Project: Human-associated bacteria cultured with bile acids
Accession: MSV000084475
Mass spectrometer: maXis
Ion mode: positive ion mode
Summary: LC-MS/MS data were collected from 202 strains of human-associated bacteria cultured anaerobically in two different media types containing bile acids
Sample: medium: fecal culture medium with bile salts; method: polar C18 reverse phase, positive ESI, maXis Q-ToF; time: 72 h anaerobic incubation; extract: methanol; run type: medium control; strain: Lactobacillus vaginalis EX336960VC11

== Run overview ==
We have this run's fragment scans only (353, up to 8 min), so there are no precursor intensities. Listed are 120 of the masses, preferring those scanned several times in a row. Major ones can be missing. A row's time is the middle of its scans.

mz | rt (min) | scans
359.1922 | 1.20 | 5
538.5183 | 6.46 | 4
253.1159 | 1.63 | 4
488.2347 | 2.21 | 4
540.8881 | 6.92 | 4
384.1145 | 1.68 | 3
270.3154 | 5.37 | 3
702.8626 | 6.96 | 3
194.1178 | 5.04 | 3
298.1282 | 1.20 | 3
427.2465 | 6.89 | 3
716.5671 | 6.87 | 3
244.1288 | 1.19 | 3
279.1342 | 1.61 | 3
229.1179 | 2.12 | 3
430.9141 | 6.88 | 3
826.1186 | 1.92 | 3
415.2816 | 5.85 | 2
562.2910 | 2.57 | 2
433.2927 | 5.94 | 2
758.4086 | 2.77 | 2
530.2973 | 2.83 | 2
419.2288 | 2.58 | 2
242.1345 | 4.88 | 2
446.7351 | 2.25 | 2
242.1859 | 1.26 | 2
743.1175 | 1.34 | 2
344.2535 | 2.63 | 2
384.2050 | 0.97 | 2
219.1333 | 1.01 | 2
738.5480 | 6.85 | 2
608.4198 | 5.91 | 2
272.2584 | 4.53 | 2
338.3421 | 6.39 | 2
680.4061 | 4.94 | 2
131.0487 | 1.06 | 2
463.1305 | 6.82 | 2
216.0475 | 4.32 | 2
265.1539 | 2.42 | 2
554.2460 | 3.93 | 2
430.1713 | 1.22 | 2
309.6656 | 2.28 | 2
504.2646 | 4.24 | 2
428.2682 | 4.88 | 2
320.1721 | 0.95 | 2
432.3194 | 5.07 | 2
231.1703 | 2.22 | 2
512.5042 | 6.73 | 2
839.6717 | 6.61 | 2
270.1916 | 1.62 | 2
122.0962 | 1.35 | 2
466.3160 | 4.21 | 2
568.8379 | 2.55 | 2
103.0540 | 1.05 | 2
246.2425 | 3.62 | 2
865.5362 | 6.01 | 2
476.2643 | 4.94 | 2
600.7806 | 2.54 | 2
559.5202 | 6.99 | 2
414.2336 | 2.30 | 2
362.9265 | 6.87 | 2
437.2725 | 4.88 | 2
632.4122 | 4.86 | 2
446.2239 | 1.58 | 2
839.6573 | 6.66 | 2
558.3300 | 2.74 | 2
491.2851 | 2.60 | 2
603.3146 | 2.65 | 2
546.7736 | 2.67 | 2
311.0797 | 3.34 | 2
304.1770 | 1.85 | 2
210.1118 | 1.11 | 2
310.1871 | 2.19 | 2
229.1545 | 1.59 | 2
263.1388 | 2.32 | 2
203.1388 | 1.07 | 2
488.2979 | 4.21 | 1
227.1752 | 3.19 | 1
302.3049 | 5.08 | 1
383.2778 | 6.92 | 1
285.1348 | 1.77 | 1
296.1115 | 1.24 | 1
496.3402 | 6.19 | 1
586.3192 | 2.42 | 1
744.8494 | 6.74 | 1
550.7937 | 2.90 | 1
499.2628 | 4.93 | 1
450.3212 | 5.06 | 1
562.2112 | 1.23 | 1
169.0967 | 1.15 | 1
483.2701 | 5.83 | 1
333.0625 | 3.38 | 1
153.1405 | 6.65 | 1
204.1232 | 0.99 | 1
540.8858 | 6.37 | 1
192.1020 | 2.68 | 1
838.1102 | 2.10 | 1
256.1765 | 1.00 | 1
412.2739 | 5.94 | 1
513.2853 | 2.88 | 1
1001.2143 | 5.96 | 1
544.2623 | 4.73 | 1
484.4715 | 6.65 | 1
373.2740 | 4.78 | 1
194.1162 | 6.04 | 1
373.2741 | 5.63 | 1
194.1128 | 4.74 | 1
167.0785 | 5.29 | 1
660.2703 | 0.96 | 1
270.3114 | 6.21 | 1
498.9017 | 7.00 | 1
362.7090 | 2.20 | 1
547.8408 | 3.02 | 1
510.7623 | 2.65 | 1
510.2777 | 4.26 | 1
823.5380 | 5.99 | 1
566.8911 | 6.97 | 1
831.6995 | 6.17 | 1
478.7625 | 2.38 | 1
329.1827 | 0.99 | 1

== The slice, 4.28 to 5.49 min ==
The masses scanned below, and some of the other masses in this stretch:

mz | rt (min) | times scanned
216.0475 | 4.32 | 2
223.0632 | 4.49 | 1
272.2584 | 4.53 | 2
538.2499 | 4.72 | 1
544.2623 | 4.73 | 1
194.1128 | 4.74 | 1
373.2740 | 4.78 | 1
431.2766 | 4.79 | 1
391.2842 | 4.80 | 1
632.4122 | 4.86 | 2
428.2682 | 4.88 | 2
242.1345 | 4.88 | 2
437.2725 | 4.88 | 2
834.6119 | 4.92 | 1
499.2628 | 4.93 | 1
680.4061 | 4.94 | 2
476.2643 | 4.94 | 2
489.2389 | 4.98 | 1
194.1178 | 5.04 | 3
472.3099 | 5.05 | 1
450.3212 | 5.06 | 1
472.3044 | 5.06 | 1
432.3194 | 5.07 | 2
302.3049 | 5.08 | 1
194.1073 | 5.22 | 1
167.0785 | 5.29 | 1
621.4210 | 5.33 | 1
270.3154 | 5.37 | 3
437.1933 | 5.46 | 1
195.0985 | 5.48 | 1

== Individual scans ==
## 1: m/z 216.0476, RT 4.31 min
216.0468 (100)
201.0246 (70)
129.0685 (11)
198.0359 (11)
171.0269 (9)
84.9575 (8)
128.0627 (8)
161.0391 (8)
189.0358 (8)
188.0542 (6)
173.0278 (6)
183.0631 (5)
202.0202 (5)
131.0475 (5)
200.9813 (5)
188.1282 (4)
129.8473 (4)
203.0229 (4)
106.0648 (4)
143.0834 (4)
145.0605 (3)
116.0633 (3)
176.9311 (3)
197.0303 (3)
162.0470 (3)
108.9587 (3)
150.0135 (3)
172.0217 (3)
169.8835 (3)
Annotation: Likely formula C12H9NOS ([M+H]+, ion C12H10NOS+). A better scan would help confirm this.
Fragment ions: 216.0468 C12H10NOS+ precursor; 201.0246 C11H7NOS+•; 189.0358 C11H9OS+ (loss of HCN); 172.0217 C10H6NS+ (loss of C2H4O); 171.0269 C11H7S+ (loss of CH3NO); 128.0627 C10H8+•

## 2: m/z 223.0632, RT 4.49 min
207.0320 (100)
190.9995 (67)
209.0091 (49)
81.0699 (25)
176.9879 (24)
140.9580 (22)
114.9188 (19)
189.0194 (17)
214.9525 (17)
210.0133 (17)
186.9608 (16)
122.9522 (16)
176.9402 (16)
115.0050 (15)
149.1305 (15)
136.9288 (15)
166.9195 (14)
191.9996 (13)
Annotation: Ion formula probably C9H19S3+. A better scan would help confirm this. Some main peaks are unassigned, so the spectrum may be mixed.

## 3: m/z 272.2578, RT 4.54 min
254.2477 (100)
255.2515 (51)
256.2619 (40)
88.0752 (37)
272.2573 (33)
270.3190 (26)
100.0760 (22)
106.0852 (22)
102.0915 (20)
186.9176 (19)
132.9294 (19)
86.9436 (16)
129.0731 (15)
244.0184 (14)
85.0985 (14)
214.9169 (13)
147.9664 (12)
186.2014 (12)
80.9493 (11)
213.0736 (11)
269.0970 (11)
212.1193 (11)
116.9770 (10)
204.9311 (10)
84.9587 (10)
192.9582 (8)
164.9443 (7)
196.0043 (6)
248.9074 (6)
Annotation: Ion formula C16H34NO2+; adduct and structure open. Some main peaks are unassigned, so the spectrum may be mixed.

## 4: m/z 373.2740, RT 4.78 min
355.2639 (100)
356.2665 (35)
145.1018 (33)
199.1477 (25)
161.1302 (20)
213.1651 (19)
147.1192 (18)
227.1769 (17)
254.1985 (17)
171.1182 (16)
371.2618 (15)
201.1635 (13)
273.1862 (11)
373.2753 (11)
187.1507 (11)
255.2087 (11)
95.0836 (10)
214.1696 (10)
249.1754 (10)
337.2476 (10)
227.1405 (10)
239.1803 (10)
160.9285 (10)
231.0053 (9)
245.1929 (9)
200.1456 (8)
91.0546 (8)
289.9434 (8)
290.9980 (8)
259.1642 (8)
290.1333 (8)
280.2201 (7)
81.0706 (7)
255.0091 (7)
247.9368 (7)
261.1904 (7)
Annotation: Ion formula C24H37O3+; adduct and structure open.

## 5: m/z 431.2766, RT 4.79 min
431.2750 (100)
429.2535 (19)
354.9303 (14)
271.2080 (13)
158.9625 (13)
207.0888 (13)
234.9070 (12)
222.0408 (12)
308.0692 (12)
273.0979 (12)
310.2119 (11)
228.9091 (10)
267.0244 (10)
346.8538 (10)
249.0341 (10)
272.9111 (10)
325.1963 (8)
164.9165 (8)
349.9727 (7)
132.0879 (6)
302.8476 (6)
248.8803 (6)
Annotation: Ion formula C24H40NaO5+; adduct and structure open. A better scan would help confirm this. Some main peaks are unassigned, so the spectrum may be mixed.

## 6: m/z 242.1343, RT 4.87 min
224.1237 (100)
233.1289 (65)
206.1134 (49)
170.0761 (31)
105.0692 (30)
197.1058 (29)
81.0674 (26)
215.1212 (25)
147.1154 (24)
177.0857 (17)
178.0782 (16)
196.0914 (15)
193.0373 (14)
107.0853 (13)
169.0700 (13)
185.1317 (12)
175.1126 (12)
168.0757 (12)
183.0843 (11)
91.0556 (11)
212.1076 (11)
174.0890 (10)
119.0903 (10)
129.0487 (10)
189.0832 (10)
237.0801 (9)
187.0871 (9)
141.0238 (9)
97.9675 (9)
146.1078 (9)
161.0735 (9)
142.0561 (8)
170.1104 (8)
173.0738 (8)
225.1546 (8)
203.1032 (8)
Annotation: Precursor loses H2O to 224.1237, 2 H2O to 206.1134, C2H6O to 196.0914.

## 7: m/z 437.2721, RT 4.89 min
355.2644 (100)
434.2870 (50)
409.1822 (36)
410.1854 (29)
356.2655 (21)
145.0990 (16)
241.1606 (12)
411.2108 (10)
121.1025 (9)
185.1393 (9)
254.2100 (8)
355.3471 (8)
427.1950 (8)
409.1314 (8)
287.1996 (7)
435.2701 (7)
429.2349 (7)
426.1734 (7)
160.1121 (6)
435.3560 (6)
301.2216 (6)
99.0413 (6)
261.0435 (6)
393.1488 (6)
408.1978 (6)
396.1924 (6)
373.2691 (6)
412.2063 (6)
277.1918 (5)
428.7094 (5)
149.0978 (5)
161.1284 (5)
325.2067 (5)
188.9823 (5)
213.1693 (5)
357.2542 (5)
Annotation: Ion formula probably C25H41O4S+. A better scan would help confirm this. Some main peaks are unassigned, so the spectrum may be mixed.

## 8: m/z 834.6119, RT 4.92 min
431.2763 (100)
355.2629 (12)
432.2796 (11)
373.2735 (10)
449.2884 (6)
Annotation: Ion formula probably C48H84NO10+.

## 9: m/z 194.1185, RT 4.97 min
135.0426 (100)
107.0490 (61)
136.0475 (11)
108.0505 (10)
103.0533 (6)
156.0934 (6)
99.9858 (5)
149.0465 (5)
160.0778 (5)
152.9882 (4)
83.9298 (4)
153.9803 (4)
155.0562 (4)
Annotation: Ion formula C11H16NO2+; adduct and structure open. A better scan would help confirm this.

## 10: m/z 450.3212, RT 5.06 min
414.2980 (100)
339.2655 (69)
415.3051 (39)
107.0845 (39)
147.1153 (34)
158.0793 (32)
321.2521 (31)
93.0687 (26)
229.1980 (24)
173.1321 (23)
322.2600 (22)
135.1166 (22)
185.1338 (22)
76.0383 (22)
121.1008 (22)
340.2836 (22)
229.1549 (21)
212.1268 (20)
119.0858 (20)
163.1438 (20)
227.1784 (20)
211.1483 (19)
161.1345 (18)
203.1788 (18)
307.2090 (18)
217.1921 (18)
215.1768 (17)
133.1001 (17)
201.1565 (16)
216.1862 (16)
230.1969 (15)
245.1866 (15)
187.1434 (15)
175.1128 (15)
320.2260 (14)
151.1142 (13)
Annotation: Likely glycodeoxycholic acid, CC(CCC(=O)NCC(=O)O)C1CCC2C3CCC4CC(O)CCC4(C)C3CC(O)C12C or a close isomer (C26H43NO5, [M+H]+).

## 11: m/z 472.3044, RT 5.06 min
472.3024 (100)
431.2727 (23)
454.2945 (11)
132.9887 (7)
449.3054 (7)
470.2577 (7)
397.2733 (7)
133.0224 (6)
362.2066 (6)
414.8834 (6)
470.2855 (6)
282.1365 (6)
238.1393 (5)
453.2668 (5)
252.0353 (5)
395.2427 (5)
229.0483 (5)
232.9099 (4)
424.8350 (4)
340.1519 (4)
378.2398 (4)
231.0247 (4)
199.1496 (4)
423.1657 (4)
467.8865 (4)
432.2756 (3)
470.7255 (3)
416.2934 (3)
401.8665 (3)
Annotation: Appears at about the same time as scan 10, and the two masses fit one molecule, C26H43NO5, as [M+H]+ there and [M+Na]+ here. That would make the ion C26H43NNaO5+.

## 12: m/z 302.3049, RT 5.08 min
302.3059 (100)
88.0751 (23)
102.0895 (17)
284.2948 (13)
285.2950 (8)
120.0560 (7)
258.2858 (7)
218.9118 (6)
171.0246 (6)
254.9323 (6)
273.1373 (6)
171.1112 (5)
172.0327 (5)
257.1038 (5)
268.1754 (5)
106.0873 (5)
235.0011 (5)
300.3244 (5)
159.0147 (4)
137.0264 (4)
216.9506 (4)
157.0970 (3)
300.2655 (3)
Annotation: Ion formula C18H40NO2+; adduct and structure open.

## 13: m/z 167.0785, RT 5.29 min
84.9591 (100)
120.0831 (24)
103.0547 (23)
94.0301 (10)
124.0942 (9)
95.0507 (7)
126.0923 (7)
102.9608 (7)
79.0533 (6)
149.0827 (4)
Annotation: Not annotated.

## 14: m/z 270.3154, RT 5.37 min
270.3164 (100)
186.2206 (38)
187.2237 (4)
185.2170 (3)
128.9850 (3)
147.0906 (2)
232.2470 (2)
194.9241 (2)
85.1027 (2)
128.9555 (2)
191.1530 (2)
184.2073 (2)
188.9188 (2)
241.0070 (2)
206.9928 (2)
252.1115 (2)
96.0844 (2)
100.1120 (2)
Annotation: Ion formula C18H40N+; adduct and structure open. Likely class: Organonitrogen compounds. A better scan would help confirm this.
Fragment ions: 270.3164 C18H40N+ precursor; 186.2206 C12H28N+ (loss of C6H12); 100.1120 C6H14N+

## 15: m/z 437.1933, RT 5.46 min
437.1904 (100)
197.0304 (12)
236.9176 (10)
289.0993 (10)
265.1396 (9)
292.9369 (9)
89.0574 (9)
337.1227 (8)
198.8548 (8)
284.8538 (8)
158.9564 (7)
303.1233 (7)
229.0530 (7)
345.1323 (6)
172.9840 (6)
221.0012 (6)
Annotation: Ion formula probably C24H30NaO6+. A better scan would help confirm this.

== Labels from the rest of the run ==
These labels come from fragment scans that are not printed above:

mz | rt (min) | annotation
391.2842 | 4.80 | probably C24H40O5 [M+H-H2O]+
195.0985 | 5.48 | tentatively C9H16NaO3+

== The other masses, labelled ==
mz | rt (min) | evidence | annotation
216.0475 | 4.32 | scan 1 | probably C12H9NOS [M+H]+
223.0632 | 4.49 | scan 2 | tentatively C9H19S3+ (the spectrum may be mixed)
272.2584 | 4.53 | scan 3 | probably C16H34NO2+ (the spectrum may be mixed)
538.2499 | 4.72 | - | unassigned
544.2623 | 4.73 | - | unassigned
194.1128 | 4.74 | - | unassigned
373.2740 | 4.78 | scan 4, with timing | probably [M+H-2H2O]+ of the molecule that gives 391.2842 (C24H40O5)
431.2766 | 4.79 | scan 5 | probably C24H40NaO5+ (the spectrum may be mixed)
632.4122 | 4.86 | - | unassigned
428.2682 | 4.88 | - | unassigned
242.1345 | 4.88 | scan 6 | unassigned
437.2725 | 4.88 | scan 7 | tentatively C25H41O4S+ (the spectrum may be mixed)
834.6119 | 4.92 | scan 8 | tentatively C48H84NO10+
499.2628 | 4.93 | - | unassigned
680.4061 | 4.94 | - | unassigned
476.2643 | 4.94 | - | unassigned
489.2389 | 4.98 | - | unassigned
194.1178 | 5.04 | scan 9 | probably C11H16NO2+
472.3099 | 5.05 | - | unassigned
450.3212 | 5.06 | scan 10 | likely glycodeoxycholic acid or an isomer, C26H43NO5 [M+H]+
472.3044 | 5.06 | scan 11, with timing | probably [M+Na]+ of the molecule that gives 450.3212 (likely glycodeoxycholic acid or an isomer)
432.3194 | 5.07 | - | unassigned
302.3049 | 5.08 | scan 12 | probably C18H40NO2+
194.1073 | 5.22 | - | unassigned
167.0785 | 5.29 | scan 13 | unassigned
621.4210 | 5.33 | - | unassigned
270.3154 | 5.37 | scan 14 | probably C18H40N+
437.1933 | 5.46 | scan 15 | tentatively C24H30NaO6+

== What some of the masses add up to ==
- At 4.80 min, 2 masses probably come from one molecule, C24H40O5: 391.2842 [M+H-H2O]+ and 373.2740 [M+H-2H2O]+.
- At 5.06 min, 2 masses probably come from one molecule, likely glycodeoxycholic acid or an isomer (C26H43NO5): 450.3212 [M+H]+ and 472.3044 [M+Na]+.